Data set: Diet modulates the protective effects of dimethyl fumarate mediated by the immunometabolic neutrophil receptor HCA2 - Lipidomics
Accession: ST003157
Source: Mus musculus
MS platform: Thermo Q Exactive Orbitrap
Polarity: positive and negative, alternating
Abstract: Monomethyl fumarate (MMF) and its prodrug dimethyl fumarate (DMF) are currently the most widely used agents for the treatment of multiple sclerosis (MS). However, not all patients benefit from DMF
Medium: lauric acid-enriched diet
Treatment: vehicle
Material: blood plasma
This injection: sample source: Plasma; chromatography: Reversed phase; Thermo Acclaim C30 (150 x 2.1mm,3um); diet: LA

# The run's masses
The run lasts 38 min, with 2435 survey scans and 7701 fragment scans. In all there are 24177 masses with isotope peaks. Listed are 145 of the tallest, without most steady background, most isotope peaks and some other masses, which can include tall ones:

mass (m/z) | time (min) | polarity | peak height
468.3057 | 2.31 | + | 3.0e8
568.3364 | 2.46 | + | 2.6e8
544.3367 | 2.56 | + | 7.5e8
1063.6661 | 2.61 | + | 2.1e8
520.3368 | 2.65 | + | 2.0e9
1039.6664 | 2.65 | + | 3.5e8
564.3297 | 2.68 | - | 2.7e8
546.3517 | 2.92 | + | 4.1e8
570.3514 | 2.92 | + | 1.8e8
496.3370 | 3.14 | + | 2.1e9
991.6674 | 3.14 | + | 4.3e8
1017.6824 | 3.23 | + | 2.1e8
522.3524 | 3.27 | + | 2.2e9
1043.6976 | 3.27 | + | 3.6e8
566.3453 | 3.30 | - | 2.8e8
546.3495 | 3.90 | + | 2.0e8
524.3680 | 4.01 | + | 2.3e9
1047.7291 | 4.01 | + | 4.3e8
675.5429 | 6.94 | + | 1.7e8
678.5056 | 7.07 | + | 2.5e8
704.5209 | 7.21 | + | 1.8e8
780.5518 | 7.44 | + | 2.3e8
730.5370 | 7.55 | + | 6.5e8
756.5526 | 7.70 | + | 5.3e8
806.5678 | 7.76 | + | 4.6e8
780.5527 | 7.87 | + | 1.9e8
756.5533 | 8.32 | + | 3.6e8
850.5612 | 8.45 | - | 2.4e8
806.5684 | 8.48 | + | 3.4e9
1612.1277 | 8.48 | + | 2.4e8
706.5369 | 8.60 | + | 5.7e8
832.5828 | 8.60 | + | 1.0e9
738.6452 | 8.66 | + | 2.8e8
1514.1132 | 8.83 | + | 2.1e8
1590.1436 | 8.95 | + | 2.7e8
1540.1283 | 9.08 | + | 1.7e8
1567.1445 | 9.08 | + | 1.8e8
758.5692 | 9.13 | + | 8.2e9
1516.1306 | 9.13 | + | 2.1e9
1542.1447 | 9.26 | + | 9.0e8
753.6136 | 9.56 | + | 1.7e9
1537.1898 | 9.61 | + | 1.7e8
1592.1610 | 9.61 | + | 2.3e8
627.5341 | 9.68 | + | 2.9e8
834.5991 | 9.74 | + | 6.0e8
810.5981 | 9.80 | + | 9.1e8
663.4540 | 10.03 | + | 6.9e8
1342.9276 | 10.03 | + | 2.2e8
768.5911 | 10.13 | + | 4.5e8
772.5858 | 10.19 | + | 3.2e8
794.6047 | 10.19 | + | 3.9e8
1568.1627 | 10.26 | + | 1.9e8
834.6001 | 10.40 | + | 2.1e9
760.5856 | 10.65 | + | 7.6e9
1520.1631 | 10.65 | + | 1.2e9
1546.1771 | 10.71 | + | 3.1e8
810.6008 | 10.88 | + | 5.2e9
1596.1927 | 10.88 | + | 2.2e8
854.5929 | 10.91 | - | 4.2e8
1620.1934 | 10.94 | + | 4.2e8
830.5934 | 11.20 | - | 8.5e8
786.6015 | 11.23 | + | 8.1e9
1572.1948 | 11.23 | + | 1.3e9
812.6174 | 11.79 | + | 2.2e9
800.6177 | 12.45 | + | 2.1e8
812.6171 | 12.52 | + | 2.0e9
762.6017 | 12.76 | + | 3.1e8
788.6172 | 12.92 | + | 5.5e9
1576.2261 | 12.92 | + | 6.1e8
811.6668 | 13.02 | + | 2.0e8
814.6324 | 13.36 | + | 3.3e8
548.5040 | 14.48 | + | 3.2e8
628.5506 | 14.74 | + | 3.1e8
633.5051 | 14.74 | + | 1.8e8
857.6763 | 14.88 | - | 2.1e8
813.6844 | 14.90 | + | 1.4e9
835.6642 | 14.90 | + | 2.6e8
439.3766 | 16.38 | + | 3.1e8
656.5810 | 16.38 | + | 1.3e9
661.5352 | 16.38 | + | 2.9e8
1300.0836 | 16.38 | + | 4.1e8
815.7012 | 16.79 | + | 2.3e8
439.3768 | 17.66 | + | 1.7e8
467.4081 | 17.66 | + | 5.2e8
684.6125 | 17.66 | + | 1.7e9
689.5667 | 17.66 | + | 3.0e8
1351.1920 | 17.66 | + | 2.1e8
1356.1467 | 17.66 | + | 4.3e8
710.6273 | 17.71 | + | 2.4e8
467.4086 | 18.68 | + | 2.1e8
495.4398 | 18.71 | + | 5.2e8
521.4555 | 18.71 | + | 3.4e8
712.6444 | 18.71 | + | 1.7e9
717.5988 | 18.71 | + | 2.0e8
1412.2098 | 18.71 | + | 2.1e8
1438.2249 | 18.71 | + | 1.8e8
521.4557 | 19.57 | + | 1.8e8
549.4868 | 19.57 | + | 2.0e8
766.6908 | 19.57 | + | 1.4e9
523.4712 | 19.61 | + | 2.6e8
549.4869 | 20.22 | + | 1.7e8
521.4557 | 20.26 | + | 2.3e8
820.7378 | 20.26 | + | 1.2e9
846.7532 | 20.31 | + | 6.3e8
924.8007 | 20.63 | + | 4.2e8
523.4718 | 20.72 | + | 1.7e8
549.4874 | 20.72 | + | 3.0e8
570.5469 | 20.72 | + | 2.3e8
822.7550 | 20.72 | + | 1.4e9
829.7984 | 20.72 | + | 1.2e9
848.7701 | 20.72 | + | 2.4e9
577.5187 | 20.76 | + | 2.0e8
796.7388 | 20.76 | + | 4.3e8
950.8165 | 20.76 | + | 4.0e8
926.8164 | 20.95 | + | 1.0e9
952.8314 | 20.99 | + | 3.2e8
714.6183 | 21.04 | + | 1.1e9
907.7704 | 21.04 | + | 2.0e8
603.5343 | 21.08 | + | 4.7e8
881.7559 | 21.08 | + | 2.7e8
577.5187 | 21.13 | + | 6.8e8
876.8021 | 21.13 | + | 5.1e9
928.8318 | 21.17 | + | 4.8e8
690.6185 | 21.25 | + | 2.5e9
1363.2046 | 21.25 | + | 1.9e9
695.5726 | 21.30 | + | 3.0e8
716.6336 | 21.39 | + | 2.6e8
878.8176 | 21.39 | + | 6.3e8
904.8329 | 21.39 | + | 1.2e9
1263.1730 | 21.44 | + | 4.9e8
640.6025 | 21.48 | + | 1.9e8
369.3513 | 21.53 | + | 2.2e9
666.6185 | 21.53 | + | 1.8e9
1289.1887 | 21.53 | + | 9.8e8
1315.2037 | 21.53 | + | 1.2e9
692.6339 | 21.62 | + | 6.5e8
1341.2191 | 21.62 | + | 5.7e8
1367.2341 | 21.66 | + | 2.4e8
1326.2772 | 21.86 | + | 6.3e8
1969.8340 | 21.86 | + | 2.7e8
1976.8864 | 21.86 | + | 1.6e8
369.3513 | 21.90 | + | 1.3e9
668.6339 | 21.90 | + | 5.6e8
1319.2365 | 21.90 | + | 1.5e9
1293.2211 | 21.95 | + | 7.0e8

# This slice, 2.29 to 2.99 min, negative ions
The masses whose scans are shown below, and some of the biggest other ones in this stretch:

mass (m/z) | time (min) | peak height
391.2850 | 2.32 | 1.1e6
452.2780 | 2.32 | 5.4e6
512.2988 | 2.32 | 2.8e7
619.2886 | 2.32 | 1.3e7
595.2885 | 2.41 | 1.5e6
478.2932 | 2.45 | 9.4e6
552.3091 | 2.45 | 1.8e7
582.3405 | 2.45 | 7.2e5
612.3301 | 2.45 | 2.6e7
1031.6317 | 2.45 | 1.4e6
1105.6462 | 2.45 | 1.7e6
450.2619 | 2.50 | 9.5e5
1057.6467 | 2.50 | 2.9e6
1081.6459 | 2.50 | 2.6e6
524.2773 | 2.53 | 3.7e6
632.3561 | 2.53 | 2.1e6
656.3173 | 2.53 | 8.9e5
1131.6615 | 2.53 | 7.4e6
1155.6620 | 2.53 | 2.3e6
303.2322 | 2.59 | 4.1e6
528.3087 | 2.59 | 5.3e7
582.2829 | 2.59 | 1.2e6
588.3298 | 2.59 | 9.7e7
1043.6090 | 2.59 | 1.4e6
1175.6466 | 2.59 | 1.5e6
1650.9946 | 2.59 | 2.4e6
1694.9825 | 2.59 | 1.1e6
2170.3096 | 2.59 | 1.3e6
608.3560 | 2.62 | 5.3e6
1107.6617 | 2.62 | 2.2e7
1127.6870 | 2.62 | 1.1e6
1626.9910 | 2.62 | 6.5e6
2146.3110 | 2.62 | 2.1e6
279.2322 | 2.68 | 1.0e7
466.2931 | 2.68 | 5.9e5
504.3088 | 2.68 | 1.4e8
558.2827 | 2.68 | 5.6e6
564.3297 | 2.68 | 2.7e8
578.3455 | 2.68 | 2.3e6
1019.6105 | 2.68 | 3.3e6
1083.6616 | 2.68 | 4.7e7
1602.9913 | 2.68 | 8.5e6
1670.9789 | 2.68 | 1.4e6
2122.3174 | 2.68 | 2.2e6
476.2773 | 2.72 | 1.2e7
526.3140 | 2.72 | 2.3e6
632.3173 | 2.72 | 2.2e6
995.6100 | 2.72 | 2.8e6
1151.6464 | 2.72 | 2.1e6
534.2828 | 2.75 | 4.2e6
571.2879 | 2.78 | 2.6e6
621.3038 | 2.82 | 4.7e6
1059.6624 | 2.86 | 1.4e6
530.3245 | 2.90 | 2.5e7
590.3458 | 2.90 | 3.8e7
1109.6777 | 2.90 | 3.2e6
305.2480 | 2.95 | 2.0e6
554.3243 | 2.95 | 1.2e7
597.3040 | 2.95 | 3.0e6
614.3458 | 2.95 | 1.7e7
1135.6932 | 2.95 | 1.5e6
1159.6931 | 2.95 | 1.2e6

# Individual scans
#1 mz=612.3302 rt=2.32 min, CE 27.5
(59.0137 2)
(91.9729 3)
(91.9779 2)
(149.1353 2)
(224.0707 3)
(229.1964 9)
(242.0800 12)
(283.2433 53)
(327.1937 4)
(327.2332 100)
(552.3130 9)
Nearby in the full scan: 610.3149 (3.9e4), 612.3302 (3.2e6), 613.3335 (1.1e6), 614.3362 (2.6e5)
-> Fragments are those of a lysophosphatidylcholine. Mass fits LPC 22:6, C30H50NO7P, as [M+HCOO]-. Double-bond position and branching are not determined.
Annotated peaks:
m/z 552.3130 C29H47NO7P-
m/z 283.2433 C21H31-
m/z 242.0800 C7H17NO6P-
m/z 229.1964 C17H25-

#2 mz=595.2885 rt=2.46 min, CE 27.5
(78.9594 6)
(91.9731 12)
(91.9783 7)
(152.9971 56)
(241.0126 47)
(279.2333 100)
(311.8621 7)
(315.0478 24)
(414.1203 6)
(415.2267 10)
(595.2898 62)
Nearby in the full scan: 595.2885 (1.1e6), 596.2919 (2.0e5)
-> LPI 18:2, C27H49O12P, [M-H]-; lysophosphatidylinositol by its class-specific fragments. Double-bond position and branching are not determined.
Annotated peaks:
m/z 595.2898 precursor
m/z 415.2267 C21H36O6P-
m/z 279.2333 C18H31O2-
m/z 241.0126 C6H10O8P-
m/z 152.9971 C3H6O5P-
m/z 78.9594 O3P-

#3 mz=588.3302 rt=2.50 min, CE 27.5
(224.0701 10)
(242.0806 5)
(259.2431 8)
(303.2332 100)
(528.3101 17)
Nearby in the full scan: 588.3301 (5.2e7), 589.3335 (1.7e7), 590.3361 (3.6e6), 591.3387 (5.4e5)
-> Level 3: LPC 20:4 | C28H50NO7P | [M+HCOO]-. Double-bond position and branching are not determined.
Annotated peaks:
m/z 528.3101 C27H47NO7P-
m/z 303.2332 C20H31O2-
m/z 259.2431 C19H31-
m/z 242.0806 C7H17NO6P-
m/z 224.0701 C7H15NO5P-

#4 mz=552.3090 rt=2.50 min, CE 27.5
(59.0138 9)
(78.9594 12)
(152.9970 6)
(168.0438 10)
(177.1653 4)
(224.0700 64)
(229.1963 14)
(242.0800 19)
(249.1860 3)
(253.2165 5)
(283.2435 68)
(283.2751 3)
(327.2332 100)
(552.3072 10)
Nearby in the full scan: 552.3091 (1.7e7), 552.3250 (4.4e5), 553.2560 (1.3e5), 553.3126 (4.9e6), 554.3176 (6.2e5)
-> Composition C29H47NO7P-; not identified further. Estimated probability 0.97.
Annotated peaks:
m/z 552.3072 precursor
m/z 283.2435 C21H31-
m/z 253.2165 C16H29O2-
m/z 242.0800 C7H17NO6P-
m/z 229.1963 C17H25-
m/z 224.0700 C7H15NO5P-
m/z 168.0438 C4H11NO4P-
m/z 152.9970 C3H6O5P-
m/z 78.9594 O3P-
m/z 59.0138 C2H3O2-

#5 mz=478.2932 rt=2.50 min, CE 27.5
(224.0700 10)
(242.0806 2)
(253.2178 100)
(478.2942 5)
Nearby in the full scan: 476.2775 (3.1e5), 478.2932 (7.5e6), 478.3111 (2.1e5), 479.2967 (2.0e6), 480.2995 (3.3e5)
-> Likely formula C23H46NO7P ([M-H]-, ion C23H45NO7P-). Estimated probability 0.99. Class: Glycerophospholipids.
Ranked candidates for C23H46NO7P [M-H]-:
CCCCCCC=CCCCCCCCC(=O)OCC(O)COP(=O)(O)OCCN(C)C (in silico) 0.15
other 0.85
Annotated peaks:
m/z 478.2942 precursor
m/z 253.2178 C16H29O2-
m/z 224.0700 C7H15NO5P-

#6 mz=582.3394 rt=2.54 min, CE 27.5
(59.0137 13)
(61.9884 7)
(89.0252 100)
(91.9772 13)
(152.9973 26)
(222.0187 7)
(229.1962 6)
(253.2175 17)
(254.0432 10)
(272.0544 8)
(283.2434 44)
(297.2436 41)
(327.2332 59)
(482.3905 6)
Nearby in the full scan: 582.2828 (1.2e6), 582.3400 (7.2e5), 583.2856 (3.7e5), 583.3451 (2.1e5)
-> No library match. No formula scored well. Small ions: 59.0137 C2H3O2-. The spectrum may be mixed.

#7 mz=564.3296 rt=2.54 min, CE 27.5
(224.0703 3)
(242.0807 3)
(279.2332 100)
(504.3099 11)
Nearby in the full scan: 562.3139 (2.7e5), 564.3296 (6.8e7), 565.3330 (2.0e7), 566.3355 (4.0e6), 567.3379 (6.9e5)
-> Lipid: LPC 18:2 (C26H50NO7P, [M+HCOO]-).
Annotated peaks:
m/z 504.3099 C25H47NO7P-
m/z 279.2332 C18H31O2-

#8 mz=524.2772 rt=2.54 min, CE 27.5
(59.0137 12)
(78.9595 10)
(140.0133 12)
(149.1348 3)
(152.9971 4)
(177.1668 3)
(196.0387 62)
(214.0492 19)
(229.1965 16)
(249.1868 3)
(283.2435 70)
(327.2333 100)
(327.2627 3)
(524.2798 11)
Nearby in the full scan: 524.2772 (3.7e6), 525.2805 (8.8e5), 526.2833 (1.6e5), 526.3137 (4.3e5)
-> [M-H]- of LPE 22:6, C27H44NO7P (rule-based lipid annotation).
Annotated peaks:
m/z 524.2798 precursor
m/z 283.2435 C21H31-
m/z 229.1965 C17H25-
m/z 214.0492 C5H13NO6P-
m/z 196.0387 C5H11NO5P-
m/z 78.9595 O3P-
m/z 59.0137 C2H3O2-

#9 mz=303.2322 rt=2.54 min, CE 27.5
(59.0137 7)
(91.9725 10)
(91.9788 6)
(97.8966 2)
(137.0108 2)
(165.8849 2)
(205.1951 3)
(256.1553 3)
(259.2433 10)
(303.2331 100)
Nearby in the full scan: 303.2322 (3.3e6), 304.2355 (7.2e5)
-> Appears at about the same time as scan 3, whose fragments include this mass, so it may be a piece formed before the scan. Going by this scan only: [M-H]- of FA 20:4, C20H32O2.

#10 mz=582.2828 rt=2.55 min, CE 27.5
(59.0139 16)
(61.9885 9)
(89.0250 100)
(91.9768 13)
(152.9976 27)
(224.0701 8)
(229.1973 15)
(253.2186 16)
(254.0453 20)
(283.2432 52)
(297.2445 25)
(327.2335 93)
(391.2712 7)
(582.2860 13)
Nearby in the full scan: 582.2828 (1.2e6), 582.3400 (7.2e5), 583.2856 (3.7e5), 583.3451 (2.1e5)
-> Ion formula probably C29H45NO9P-. Estimated probability 0.61.
Annotated peaks:
m/z 582.2860 precursor
m/z 297.2445 C18H33O3-
m/z 283.2432 C21H31-
m/z 253.2186 C16H29O2-
m/z 229.1973 C17H25-
m/z 224.0701 C7H15NO5P-
m/z 152.9976 C3H6O5P-
m/z 89.0250 C3H5O3-
m/z 59.0139 C2H3O2-

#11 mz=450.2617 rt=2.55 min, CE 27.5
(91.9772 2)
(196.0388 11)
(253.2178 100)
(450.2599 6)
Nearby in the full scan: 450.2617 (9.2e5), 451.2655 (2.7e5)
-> lysophosphatidylethanolamine; LPE 16:1; C21H42NO7P; [M-H]-. The chain is known only by its carbons and double bonds.
Annotated peaks:
m/z 450.2599 precursor
m/z 253.2178 C16H29O2-
m/z 196.0388 C5H11NO5P-

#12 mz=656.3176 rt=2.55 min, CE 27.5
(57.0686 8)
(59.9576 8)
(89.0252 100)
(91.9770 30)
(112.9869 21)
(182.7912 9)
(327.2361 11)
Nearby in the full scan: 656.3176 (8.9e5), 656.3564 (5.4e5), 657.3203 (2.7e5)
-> Elutes with scan 3, and together they fit one molecule, C28H50NO7P, as [M+HCOO]- there and [M+HCOO+HCOONa]- here. The ion is then C30H52NNaO11P-.
Annotated peaks:
m/z 327.2361 C22H31O2-
m/z 112.9869 C2H2NaO4-
m/z 89.0252 C3H5O3-

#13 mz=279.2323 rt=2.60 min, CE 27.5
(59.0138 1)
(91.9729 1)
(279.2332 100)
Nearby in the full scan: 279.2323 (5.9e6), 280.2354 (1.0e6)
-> Comes out with scan 7, whose fragments include this mass, so it may be a piece formed before the scan. From this scan alone: Composition C18H31O2-; not identified further. Possibly formed in the source.

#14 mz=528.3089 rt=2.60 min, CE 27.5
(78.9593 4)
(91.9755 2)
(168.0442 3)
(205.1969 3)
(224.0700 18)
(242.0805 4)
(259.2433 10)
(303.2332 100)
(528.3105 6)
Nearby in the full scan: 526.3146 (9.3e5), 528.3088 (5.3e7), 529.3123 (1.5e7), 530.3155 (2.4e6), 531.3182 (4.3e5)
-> Comes out with scan 3, which has this ion among its fragments, so it may be a piece formed before the scan. Going by this scan only: Likely formula C27H48NO7P ([M-H]-, ion C27H47NO7P-). Estimated probability 0.99.
Annotated peaks:
m/z 528.3105 precursor
m/z 303.2332 C20H31O2-
m/z 259.2433 C19H31-
m/z 242.0805 C7H17NO6P-
m/z 224.0700 C7H15NO5P-

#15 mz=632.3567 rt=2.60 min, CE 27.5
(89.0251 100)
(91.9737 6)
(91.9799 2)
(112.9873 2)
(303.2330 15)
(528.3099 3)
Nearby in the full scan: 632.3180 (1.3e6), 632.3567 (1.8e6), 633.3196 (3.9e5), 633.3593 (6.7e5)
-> Ion formula probably C31H55NO10P-. Another ion of the same compound would help confirm this. Estimated probability 0.61.
Annotated peaks:
m/z 303.2330 C20H31O2-
m/z 89.0251 C3H5O3-

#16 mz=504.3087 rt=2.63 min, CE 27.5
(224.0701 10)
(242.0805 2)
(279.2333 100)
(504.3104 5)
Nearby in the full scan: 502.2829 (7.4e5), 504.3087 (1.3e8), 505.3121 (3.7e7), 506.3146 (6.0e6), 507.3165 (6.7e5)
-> Appears at about the same time as scan 7, which has this ion among its fragments, so it may be a piece formed before the scan. Without that clue: Likely formula C25H48NO7P ([M-H]-, ion C25H47NO7P-). Estimated probability 0.99.
Ranked candidates for C25H48NO7P [M-H]-:
CCCCCC=CCC=CCCCCCCCC(=O)OCC(O)COP(=O)(O)OCCN(C)C (in silico) 0.13
CCCCCC=CCC=CCCCCCCCC(=O)OC(CO)COP(=O)(O)OCCN(C)C 0.13
other 0.74
Annotated peaks:
m/z 504.3104 precursor
m/z 279.2333 C18H31O2-
m/z 224.0701 C7H15NO5P-

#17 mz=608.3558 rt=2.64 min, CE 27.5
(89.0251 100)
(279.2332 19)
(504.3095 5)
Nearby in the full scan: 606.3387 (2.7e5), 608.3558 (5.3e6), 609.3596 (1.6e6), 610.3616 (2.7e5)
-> Ion formula probably C29H55NO10P-. Another ion of the same compound would help confirm this. Estimated probability 0.51.
Annotated peaks:
m/z 504.3095 C25H47NO7P-
m/z 279.2332 C18H31O2-
m/z 89.0251 C3H5O3-

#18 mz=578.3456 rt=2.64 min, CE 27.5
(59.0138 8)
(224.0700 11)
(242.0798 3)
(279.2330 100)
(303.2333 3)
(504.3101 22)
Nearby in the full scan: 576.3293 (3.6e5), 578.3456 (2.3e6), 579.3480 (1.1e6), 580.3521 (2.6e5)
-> Probably LPC 18:2, C26H50NO7P, as [M+CH3COO]-. Estimated probability 0.86.
Annotated peaks:
m/z 504.3101 C25H47NO7P-
m/z 279.2330 C18H31O2-
m/z 224.0700 C7H15NO5P-
m/z 59.0138 C2H3O2-

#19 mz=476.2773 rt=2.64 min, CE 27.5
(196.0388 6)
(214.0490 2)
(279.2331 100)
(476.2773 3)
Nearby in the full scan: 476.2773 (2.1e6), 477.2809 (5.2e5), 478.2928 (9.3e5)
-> Lipid: LPE 18:2 (C23H44NO7P, [M-H]-).
Annotated peaks:
m/z 476.2773 precursor
m/z 279.2331 C18H31O2-
m/z 196.0388 C5H11NO5P-

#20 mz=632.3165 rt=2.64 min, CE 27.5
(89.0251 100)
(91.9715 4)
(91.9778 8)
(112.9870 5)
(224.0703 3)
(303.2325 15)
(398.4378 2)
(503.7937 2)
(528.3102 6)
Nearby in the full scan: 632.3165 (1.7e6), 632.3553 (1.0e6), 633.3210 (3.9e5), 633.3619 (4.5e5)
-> Elutes with scan 7, and together they fit one molecule, C26H50NO7P, as [M+HCOO]- there and [M+HCOO+HCOONa]- here. The ion is then C28H52NNaO11P-.
Annotated peaks:
m/z 89.0251 C3H5O3-

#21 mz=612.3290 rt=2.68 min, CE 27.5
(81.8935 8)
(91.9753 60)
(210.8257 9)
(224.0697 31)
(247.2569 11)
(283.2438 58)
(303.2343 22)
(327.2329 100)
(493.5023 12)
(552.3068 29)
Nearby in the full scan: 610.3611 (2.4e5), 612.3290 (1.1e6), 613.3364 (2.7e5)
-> lysophosphatidylcholine; LPC 22:6; C30H50NO7P; [M+HCOO]-. The chain is known only by its carbons and double bonds.
Annotated peaks:
m/z 552.3068 C29H47NO7P-
m/z 303.2343 C20H31O2-
m/z 283.2438 C21H31-
m/z 224.0697 C7H15NO5P-

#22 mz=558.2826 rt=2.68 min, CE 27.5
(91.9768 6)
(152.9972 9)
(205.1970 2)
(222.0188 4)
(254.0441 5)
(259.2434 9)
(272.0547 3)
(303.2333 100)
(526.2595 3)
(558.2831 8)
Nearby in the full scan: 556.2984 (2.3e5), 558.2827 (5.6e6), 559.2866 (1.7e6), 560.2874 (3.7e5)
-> Likely formula C27H46NO9P ([M-H]-, ion C27H45NO9P-). Estimated probability 0.72.
Ranked candidates for C27H46NO9P [M-H]-:
CCCCCC=CCC=CCC=CCC=CCCCC(=O)OCC(O)COP(=O)(O)OCC(N)C(=O)OC (in silico) 0.08
CCCCCC=CCC=CCC=CCC=CCCCC(=O)OC(CO)COP(=O)(O)OCC(N)C(=O)OC (in silico) 0.07
other 0.85
Annotated peaks:
m/z 558.2831 precursor
m/z 303.2333 C20H31O2-
m/z 259.2434 C19H31-
m/z 254.0441 C7H13NO7P-
m/z 152.9972 C3H6O5P-

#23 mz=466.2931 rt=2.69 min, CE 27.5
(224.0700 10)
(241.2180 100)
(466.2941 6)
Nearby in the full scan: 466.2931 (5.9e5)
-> Likely formula C22H46NO7P ([M-H]-, ion C22H45NO7P-). Estimated probability 0.99.
Ranked candidates for C22H46NO7P [M-H]-:
CCCCCCCCCCCCCCC(=O)OCC(O)COP(=O)(O)OCCN(C)C (in silico) 0.14
CC(C)CCCCCCCCCC(C)C(=O)OCC(O)COP(=O)(O)OCCN(C)C 0.04
other 0.82
Annotated peaks:
m/z 466.2941 precursor
m/z 241.2180 C15H29O2-
m/z 224.0700 C7H15NO5P-

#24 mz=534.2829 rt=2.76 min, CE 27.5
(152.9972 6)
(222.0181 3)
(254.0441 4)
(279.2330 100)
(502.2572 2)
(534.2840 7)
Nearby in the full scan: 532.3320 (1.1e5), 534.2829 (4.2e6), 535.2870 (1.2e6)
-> Likely formula C25H46NO9P ([M-H]-, ion C25H45NO9P-). Estimated probability 0.83. Class: Glycerophospholipids.
Ranked candidates for C25H46NO9P [M-H]-:
CCCCCC=CCC=CCCCCCCCC(=O)OCC(O)COP(=O)(O)OCC(N)C(=O)OC (in silico) 0.14
CCCCCC=CCC=CCCCCCCCC(=O)OC(CO)COP(=O)(O)OCC(N)C(=O)OC (in silico) 0.04
other 0.82
Annotated peaks:
m/z 534.2840 precursor
m/z 279.2330 C18H31O2-
m/z 254.0441 C7H13NO7P-
m/z 152.9972 C3H6O5P-

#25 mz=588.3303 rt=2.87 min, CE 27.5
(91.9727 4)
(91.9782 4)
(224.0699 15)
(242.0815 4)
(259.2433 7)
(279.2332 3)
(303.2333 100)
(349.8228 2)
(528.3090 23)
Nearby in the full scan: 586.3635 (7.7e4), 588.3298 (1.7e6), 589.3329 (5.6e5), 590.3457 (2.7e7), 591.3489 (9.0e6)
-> Level 3: LPC 20:4 | C28H50NO7P | [M+HCOO]-. Double-bond position and branching are not determined.
Annotated peaks:
m/z 528.3090 C27H47NO7P-
m/z 303.2333 C20H31O2-
m/z 259.2433 C19H31-
m/z 224.0699 C7H15NO5P-

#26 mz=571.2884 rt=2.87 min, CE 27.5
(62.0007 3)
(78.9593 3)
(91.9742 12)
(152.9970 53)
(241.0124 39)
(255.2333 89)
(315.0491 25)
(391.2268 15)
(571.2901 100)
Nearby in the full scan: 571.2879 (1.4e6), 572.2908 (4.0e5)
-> [M-H]- of LPI 16:0, C25H49O12P (rule-based lipid annotation).
Annotated peaks:
m/z 571.2901 precursor
m/z 391.2268 C19H36O6P-
m/z 315.0491 C9H16O10P-
m/z 255.2333 C16H31O2-
m/z 241.0124 C6H10O8P-
m/z 152.9970 C3H6O5P-

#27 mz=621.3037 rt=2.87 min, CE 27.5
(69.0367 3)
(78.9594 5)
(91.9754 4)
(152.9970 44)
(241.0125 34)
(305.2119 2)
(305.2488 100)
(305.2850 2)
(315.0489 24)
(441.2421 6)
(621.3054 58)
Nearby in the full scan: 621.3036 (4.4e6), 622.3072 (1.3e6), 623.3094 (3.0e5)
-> [M-H]- of LPI 20:3, C29H51O12P (rule-based lipid annotation).
Annotated peaks:
m/z 621.3054 precursor
m/z 441.2421 C23H38O6P-
m/z 305.2488 C20H33O2-
m/z 241.0125 C6H10O8P-
m/z 152.9970 C3H6O5P-
m/z 78.9594 O3P-

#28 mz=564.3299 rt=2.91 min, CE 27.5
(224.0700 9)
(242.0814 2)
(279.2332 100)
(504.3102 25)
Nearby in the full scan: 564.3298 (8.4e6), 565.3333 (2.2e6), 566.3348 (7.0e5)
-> This mass peaks at the same time as that of scan 18, and together they fit one molecule, C26H50NO7P, as [M+CH3COO]- there and [M+HCOO]- here. Fragments are those of a lysophosphatidylcholine. Mass fits LPC 18:2, C26H50NO7P, as [M+HCOO]-.
Annotated peaks:
m/z 504.3102 C25H47NO7P-
m/z 279.2332 C18H31O2-
m/z 224.0700 C7H15NO5P-

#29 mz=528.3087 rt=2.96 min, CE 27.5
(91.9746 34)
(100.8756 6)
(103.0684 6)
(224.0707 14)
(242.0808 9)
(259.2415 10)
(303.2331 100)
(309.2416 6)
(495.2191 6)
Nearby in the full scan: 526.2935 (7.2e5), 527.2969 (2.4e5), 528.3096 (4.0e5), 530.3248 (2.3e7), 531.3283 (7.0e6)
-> This mass peaks at the same time as that of scan 3, whose fragments include this mass, so it may be a piece formed before the scan. From this scan alone: Likely formula C27H48NO7P ([M-H]-, ion C27H47NO7P-). Estimated probability 0.95.
Annotated peaks:
m/z 303.2331 C20H31O2-
m/z 259.2415 C19H31-

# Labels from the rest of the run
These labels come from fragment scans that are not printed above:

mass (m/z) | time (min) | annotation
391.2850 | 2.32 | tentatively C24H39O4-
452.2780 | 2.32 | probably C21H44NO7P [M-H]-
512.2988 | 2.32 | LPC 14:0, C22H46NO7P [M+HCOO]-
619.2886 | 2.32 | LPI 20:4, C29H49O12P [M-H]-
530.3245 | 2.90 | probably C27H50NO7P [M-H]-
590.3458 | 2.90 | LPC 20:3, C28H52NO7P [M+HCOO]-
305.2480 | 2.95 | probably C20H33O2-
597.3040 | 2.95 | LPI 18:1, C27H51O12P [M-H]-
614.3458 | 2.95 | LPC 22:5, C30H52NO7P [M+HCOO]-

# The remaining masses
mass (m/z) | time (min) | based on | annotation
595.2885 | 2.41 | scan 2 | LPI 18:2, C27H49O12P [M-H]-
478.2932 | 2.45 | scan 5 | probably C23H46NO7P [M-H]-
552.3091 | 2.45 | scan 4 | C29H47NO7P-
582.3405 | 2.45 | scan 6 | no label
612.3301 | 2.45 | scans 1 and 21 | LPC 22:6, C30H50NO7P [M+HCOO]-
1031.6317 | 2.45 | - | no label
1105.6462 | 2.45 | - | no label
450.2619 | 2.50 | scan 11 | LPE 16:1, C21H42NO7P [M-H]-
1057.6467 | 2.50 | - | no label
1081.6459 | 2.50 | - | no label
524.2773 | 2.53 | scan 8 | LPE 22:6, C27H44NO7P [M-H]-
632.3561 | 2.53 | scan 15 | tentatively C31H55NO10P-
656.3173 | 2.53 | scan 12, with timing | probably [M+HCOO+HCOONa]- of the molecule that gives 588.3298 (LPC 20:4)
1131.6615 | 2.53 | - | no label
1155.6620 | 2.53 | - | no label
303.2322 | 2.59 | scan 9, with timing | likely FA 20:4, C20H32O2 [M-H]-, though it may just be an in-source fragment of the molecule that gives 588.3298 (LPC 20:4)
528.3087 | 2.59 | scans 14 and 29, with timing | C27H47NO7P-, probably an in-source fragment of the molecule that gives 588.3298 (LPC 20:4)
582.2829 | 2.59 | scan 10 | tentatively C29H45NO9P-
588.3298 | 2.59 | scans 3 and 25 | LPC 20:4, C28H50NO7P [M+HCOO]-
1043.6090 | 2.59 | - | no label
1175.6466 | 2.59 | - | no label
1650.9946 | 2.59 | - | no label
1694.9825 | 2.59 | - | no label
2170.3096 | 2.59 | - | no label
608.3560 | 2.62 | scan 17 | tentatively C29H55NO10P-
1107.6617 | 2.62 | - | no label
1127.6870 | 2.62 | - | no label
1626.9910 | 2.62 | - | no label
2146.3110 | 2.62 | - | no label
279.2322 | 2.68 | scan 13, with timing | C18H31O2-, probably an in-source fragment of the molecule that gives 564.3297 (LPC 18:2)
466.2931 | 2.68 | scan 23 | probably C22H46NO7P [M-H]-
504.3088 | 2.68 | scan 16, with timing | C25H47NO7P-, probably an in-source fragment of the molecule that gives 564.3297 (LPC 18:2)
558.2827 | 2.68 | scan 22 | probably C27H46NO9P [M-H]-
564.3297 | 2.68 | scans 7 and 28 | LPC 18:2, C26H50NO7P [M+HCOO]-
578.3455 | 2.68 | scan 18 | likely LPC 18:2, C26H50NO7P [M+CH3COO]-
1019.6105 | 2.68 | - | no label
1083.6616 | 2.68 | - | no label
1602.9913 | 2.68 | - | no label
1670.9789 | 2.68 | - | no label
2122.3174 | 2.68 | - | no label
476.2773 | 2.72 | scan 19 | LPE 18:2, C23H44NO7P [M-H]-
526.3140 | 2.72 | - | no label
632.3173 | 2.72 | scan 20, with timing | probably [M+HCOO+HCOONa]- of the molecule that gives 564.3297 (LPC 18:2)
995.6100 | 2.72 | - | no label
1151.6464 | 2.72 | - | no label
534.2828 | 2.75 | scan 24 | probably C25H46NO9P [M-H]-
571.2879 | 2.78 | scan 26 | LPI 16:0, C25H49O12P [M-H]-
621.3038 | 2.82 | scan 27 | LPI 20:3, C29H51O12P [M-H]-
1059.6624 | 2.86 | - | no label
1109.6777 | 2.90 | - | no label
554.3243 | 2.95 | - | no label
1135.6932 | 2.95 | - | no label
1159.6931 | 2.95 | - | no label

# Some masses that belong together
- At 2.59 min, 3 masses probably come from one molecule, LPC 20:4 (C28H50NO7P): 588.3298 [M+HCOO]-, 656.3173 [M+HCOO+HCOONa]- and 528.3087 fragment.
- At 2.68 min, 4 masses probably come from one molecule, LPC 18:2 (C26H50NO7P): 564.3297 [M+HCOO]-, 632.3173 [M+HCOO+HCOONa]-, 279.2322 fragment and 504.3088 fragment.